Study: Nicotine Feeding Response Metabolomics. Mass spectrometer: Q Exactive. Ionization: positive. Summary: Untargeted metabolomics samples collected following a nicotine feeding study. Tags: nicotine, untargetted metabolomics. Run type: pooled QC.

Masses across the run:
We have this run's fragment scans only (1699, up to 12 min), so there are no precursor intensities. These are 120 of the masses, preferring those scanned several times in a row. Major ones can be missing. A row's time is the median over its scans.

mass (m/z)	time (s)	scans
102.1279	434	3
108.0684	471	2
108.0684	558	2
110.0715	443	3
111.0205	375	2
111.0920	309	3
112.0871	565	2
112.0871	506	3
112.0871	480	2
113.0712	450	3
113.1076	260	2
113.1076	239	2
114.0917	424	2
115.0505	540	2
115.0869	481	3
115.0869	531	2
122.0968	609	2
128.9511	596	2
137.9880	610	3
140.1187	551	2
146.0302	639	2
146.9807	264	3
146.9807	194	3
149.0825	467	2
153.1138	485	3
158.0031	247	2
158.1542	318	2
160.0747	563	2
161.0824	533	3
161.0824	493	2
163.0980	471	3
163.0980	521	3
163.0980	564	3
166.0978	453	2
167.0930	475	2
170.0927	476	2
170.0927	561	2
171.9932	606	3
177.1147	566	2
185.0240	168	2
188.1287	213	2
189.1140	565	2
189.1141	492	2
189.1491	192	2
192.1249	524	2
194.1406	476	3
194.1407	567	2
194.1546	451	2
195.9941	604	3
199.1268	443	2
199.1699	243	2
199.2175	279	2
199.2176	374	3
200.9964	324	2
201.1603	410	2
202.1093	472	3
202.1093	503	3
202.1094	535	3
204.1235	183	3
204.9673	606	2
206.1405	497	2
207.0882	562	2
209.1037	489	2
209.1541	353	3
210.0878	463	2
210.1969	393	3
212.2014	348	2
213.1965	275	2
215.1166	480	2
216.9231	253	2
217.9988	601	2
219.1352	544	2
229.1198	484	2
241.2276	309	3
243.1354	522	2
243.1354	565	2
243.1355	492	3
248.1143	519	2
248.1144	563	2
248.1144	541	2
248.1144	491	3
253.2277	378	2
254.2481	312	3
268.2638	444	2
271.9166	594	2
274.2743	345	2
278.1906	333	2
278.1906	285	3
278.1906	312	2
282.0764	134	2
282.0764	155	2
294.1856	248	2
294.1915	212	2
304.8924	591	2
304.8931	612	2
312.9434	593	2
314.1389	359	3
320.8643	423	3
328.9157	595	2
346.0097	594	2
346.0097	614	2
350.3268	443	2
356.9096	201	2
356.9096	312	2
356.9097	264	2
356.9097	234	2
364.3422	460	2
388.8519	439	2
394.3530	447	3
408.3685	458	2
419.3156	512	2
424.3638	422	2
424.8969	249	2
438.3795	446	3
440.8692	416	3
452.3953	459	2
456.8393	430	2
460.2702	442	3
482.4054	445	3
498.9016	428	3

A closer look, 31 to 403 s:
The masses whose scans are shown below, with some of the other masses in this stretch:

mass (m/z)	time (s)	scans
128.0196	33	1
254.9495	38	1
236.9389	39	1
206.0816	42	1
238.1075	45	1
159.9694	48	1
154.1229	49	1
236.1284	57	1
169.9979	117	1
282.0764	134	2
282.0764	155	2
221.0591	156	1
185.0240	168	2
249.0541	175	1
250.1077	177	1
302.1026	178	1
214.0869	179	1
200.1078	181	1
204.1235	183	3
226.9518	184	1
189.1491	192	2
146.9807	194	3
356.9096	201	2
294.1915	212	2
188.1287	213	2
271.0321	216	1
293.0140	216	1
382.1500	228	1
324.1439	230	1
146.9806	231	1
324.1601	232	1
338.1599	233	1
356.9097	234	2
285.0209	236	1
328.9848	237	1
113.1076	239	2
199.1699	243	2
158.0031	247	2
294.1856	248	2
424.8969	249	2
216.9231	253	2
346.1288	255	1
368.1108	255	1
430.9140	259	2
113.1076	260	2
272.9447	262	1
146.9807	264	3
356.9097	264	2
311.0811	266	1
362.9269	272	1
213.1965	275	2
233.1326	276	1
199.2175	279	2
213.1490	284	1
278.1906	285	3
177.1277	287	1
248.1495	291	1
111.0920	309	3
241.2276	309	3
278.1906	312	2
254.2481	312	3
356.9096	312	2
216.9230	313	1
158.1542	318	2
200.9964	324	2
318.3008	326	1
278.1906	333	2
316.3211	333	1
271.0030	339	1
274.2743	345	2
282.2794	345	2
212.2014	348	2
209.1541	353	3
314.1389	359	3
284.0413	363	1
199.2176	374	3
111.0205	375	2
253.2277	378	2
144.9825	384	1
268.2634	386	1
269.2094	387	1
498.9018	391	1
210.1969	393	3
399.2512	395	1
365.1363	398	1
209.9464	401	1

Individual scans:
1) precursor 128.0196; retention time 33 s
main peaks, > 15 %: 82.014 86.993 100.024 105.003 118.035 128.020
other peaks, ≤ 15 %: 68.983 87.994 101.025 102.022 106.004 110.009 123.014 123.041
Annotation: Probably not a sample metabolite as such: magnesium adduct ion, MgC3H6NO3+.

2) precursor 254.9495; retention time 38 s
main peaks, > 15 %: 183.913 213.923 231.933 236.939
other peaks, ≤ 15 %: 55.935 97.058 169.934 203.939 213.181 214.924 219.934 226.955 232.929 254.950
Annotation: Reads as inorganic or metal-containing ion.

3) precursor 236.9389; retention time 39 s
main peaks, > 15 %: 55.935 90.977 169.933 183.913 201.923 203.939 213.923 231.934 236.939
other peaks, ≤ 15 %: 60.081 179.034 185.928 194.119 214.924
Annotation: Reads as inorganic or metal-containing ion.

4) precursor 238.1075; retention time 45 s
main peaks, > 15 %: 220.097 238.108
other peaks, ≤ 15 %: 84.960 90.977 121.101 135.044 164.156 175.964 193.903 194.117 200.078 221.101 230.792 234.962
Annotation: Ion C12H16NO4+, likely [M+H]+ of C12H15NO4; structure open.

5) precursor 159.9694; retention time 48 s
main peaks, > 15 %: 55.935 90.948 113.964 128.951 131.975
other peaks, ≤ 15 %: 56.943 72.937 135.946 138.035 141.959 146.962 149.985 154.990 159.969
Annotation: Reads as inorganic or metal-containing ion.

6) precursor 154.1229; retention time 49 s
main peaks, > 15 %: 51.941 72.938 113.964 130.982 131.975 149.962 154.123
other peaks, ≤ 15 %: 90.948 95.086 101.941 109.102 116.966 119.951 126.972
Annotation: Reads as inorganic or metal-containing ion.

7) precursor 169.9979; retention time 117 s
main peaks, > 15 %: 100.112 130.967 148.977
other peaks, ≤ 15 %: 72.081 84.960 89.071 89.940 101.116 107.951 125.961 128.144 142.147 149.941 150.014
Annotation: Formula: undetermined. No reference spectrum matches.

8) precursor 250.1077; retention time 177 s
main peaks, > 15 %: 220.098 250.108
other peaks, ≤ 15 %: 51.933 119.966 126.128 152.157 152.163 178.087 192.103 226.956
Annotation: Tentative composition C13H16NO4+.
Peak assignments: m/z 178.087 C10H12NO2+; m/z 192.103 C11H14NO2+; m/z 220.098 C12H14NO3+; m/z 250.108 C13H16NO4+ (precursor)

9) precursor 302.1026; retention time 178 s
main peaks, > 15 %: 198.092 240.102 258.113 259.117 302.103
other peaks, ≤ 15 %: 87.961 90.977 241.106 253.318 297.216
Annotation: Precursor loses CO2 to 258.113. Formula candidates: C16H16NO5+, score 0.87. The first would be C16H15NO5 as [M+H]+. If C16H16NO5+: assigned product ions: 258.113 C15H16NO3+, 240.102 C15H14NO2+, 198.092 C13H12NO+. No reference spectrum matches.

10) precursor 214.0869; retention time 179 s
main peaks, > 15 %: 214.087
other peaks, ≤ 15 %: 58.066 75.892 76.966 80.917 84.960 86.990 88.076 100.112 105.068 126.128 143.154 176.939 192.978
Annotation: Fragments with one fitting formula: 88.076 C4H10NO+, 58.066 C3H8N+. Formula: undetermined. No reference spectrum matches.

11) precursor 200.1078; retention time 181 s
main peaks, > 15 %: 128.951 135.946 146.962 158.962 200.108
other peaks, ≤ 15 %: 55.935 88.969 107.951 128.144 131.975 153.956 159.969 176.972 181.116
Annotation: Reads as inorganic or metal-containing ion.

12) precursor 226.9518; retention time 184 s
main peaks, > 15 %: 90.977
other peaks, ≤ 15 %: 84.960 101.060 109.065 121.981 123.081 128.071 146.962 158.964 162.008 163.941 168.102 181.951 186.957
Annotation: Reads as salt cluster ion.

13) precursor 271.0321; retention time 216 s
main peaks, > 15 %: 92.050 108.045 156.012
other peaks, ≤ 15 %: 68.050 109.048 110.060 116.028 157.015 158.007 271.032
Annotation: Level 2: sulfamethizole | C9H10N4O2S2 | [M+H]+ | c1(S(=O)(=O)Nc2nnc(C)s2)ccc(N)cc1.
Peak assignments: m/z 92.050 C6H6N+ from *c1ccc(N)cc1; m/z 108.045 C6H6NO+; m/z 116.028 C3H6N3S+; m/z 156.012 C6H6NO2S+ from *S(=O)(=O)c1ccc(N)cc1; m/z 271.032 C9H11N4O2S2+ (precursor)

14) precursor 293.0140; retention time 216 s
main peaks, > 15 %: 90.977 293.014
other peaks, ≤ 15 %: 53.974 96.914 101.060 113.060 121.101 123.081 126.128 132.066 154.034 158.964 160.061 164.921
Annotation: Comes out with scan 13, and the two masses fit one molecule, C9H10N4O2S2, as [M+H]+ there and [M+Na]+ here. That would make the ion C9H10N4NaO2S2+.

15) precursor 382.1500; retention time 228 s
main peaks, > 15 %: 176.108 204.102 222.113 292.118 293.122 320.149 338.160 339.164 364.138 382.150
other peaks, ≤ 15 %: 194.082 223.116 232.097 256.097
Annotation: Ion C18H24NO8+, likely [M+H]+ of C18H23NO8; structure open.
Peak assignments: m/z 176.108 C11H14NO+; m/z 194.082 C10H12NO3+; m/z 204.102 C12H14NO2+; m/z 222.113 C12H16NO3+; m/z 232.097 C13H14NO3+; m/z 256.097 C15H14NO3+; m/z 292.118 C15H18NO5+; m/z 320.149 C17H22NO5+; m/z 338.160 C17H24NO6+; m/z 382.150 C18H24NO8+ (precursor)

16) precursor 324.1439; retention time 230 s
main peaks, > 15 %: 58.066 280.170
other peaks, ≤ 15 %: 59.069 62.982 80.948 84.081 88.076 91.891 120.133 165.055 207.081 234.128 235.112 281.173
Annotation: Fragments with one fitting formula: 88.076 C4H10NO+, 84.081 C5H10N+, 58.066 C3H8N+. Formula candidates: C16H22NO6+, score 0.22. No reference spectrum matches.

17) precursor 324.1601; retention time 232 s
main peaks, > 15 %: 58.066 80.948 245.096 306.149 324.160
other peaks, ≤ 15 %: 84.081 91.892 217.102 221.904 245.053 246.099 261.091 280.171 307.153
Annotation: Ion C20H22NO3+, likely [M+H]+ of C20H21NO3; structure open.
Peak assignments: m/z 58.066 C3H8N+; m/z 84.081 C5H10N+; m/z 217.102 C17H13+; m/z 245.096 C18H13O+; m/z 261.091 C18H13O2+; m/z 280.171 C19H22NO+; m/z 306.149 C20H20NO2+; m/z 324.160 C20H22NO3+ (precursor)
Ranked candidates for C20H21NO3 [M+H]+: CN(C)CCC=C1c2ccccc2COc2ccc(C(=O)O)cc21: 40%; other: 60%

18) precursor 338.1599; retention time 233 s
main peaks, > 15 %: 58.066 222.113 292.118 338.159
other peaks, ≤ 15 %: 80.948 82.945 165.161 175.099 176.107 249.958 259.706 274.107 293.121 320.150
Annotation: Precursor loses H2O to 320.150, C2H6O to 292.118, C6H10O5 to 176.107. Formula candidates: C17H24NO6+, score 0.94. The first would be C17H23NO6 as [M+H]+. If C17H24NO6+: peaks explained: 320.150 C17H22NO5+, 292.118 C15H18NO5+, 274.107 C15H16NO4+, 222.113 C12H16NO3+, 176.107 C11H14NO+, 58.066 C3H8N+. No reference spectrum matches.

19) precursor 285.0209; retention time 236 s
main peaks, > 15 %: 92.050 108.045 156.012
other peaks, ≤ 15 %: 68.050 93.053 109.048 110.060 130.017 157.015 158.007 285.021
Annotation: Putatively Sulfachloropyridazine (C10H9ClN4O2S, [M+H]+): Nc1ccc(S(=O)(=O)Nc2ccc(Cl)nn2)cc1 Ambiguous: Sulfaclozine (Nc1ccc(S(=O)(=O)Nc2cncc(Cl)n2)cc1) fits too.
Peak assignments: m/z 92.050 C6H6N+; m/z 108.045 C6H6NO+; m/z 110.060 C6H8NO+; m/z 130.017 C4H5ClN3+; m/z 156.012 C6H6NO2S+; m/z 285.021 C10H10ClN4O2S+ (precursor)

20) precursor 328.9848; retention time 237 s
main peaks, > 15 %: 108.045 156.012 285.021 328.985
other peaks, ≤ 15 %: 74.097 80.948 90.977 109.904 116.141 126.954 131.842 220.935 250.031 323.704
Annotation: Comes out with scan 19, and the two masses fit one molecule, C10H9ClN4O2S, as [M+H]+ there and [M+2Na-H]+ here. Without that clue: Fragments with one fitting formula: 108.045 C6H6NO+, 74.097 C4H12N+. Formula: undetermined. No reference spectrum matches.

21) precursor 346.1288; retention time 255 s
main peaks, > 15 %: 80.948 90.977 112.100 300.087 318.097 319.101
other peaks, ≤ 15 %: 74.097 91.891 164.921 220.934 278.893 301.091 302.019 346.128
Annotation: Ion C18H20NO6+, likely [M+H]+ of C18H19NO6; structure open. This ion alone may not settle the call.
Peak assignments: m/z 74.097 C4H12N+; m/z 300.087 C16H14NO5+; m/z 318.097 C16H16NO6+; m/z 346.128 C18H20NO6+ (precursor)

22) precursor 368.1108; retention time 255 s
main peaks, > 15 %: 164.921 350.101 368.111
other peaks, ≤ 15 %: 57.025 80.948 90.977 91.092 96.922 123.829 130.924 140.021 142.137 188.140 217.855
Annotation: Appears at about the same time as scan 21, and the two masses fit one molecule, C18H19NO6, as [M+H]+ there and [M+Na]+ here. So this ion is probably C18H19NNaO6+.

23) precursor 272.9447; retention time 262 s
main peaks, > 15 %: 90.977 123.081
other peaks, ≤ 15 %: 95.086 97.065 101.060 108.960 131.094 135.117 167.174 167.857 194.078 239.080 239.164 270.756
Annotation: Reads as inorganic or metal-containing ion. A better scan would help confirm this.

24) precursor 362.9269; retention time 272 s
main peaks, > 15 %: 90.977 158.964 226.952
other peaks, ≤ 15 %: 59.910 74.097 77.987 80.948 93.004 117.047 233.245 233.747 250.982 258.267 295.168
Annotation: Reads as salt cluster ion.

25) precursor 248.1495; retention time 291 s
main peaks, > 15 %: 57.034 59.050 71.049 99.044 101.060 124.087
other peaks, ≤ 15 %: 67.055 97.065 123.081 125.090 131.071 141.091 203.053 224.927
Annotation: Ion C11H22NO5+, likely [M+NH4]+ of C11H18O5; structure open. A better scan would help confirm this.
Peak assignments: m/z 57.034 C3H5O+; m/z 59.050 C3H7O+; m/z 67.055 C5H7+; m/z 71.049 C4H7O+; m/z 97.065 C6H9O+; m/z 99.044 C5H7O2+; m/z 101.060 C5H9O2+; m/z 123.081 C8H11O+; m/z 131.071 C6H11O3+; m/z 141.091 C8H13O2+

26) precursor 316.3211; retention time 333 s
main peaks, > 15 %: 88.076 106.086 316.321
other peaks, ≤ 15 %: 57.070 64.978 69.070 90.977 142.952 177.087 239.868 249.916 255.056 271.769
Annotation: Tentative composition C19H42NO2+.
Peak assignments: m/z 57.070 C4H9+; m/z 69.070 C5H9+; m/z 88.076 C4H10NO+; m/z 106.086 C4H12NO2+; m/z 316.321 C19H42NO2+ (precursor)

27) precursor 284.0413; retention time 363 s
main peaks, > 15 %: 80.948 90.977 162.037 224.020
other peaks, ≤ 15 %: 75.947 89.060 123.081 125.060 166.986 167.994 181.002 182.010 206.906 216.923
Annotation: Precursor loses C2H4O2 to 224.020. Fragments with one fitting formula: 125.060 C7H9O2+. Formula: undetermined. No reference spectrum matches.

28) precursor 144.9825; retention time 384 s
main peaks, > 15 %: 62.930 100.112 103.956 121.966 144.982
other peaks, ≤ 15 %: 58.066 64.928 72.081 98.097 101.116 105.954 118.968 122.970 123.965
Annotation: Reads as inorganic or metal-containing ion.

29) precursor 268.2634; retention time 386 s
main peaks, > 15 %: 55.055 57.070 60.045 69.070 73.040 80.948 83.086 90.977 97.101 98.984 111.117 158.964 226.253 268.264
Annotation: Tentative composition C17H34NO+.
Peak assignments: m/z 55.055 C4H7+; m/z 57.070 C4H9+; m/z 60.045 C2H6NO+; m/z 69.070 C5H9+; m/z 83.086 C6H11+; m/z 97.101 C7H13+; m/z 111.117 C8H15+; m/z 226.253 C15H32N+; m/z 268.264 C17H34NO+ (precursor)
Ranked candidates for C17H33NO [M+H]+: N-[(E)-pentadec-2-enyl]acetamide, CCCCCCCCCCCCC=CCNC(C)=O: 33%; other: 67%

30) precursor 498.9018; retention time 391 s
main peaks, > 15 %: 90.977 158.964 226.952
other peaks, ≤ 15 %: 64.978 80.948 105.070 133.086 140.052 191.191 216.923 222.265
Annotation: Reads as salt cluster ion.

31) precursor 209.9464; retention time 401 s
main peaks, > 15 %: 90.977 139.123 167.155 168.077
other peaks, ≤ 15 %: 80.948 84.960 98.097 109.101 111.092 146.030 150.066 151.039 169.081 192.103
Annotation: Formula: undetermined. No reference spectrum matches.

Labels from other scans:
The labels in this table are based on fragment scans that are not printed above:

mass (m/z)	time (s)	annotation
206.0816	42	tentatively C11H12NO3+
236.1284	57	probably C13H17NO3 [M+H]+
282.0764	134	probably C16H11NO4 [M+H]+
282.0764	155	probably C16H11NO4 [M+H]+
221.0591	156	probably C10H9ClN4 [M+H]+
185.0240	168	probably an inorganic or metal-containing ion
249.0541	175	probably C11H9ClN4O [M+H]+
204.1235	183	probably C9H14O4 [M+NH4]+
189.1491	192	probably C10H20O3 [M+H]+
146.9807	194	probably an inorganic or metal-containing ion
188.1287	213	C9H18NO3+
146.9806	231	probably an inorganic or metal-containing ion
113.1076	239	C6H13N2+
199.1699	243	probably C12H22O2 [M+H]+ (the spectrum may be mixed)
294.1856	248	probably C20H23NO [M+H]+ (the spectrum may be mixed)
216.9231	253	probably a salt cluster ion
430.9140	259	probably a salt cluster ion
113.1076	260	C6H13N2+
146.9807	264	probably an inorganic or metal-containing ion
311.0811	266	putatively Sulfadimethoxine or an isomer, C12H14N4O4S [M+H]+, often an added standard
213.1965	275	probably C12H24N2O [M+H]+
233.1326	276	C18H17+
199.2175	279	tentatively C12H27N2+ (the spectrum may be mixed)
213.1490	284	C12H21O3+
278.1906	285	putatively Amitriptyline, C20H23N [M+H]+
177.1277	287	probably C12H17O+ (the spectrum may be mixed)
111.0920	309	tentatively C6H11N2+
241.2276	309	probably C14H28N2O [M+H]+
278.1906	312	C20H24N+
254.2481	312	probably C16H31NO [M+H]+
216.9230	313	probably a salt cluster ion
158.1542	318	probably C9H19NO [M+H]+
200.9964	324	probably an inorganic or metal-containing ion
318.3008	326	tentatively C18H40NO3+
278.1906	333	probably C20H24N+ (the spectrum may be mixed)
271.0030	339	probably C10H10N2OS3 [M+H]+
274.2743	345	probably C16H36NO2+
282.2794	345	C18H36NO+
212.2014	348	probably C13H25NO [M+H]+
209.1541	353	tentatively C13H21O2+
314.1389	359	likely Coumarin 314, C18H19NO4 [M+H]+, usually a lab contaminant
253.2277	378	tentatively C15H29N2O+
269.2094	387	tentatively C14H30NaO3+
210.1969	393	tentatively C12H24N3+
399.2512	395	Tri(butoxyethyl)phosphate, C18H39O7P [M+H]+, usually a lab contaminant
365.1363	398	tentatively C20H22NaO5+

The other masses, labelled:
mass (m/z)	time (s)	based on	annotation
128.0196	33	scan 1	probably a magnesium adduct ion
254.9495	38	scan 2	probably an inorganic or metal-containing ion
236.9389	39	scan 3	probably an inorganic or metal-containing ion
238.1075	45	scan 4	probably C12H15NO4 [M+H]+
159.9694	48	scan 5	probably an inorganic or metal-containing ion
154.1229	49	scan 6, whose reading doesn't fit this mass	no label
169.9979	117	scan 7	no label
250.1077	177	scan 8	tentatively C13H16NO4+
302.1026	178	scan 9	no label
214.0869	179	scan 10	no label
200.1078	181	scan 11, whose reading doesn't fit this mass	no label
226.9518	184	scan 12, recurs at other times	probably a salt cluster ion (perhaps background, or a peak's tail)
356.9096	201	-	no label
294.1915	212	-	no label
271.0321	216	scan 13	putatively sulfamethizole, C9H10N4O2S2 [M+H]+, often an added standard
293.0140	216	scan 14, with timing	probably [M+Na]+ of the molecule that gives 271.0321 (putatively sulfamethizole), often an added standard
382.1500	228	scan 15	probably C18H23NO8 [M+H]+
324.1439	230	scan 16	no label
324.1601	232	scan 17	probably C20H21NO3 [M+H]+
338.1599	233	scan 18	no label
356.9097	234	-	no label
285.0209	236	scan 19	putatively Sulfachloropyridazine or an isomer, C10H9ClN4O2S [M+H]+, often an added standard
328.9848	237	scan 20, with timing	probably [M+2Na-H]+ of the molecule that gives 285.0209 (putatively Sulfachloropyridazine or an isomer), often an added standard
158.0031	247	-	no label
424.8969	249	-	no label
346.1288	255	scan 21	probably C18H19NO6 [M+H]+
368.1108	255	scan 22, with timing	probably [M+Na]+ of the molecule that gives 346.1288 (C18H19NO6)
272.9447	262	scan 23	probably an inorganic or metal-containing ion
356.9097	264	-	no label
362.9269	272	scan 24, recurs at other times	probably a salt cluster ion (perhaps background, or a peak's tail)
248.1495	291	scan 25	probably C11H18O5 [M+NH4]+
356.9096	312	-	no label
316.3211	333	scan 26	tentatively C19H42NO2+
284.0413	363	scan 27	no label
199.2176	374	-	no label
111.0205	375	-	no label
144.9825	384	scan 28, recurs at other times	probably an inorganic or metal-containing ion (perhaps background, or a peak's tail)
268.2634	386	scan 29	tentatively C17H34NO+
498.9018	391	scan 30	probably a salt cluster ion
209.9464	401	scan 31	no label

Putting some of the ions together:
- At 216 s, 2 masses probably come from one molecule, putatively sulfamethizole (C9H10N4O2S2), often an added standard: 271.0321 [M+H]+ and 293.0140 [M+Na]+.
- At 236 s, 2 masses probably come from one molecule, putatively Sulfachloropyridazine or an isomer (C10H9ClN4O2S), often an added standard: 285.0209 [M+H]+ and 328.9848 [M+2Na-H]+.
- At 255 s, 2 masses probably come from one molecule, C18H19NO6: 346.1288 [M+H]+ and 368.1108 [M+Na]+.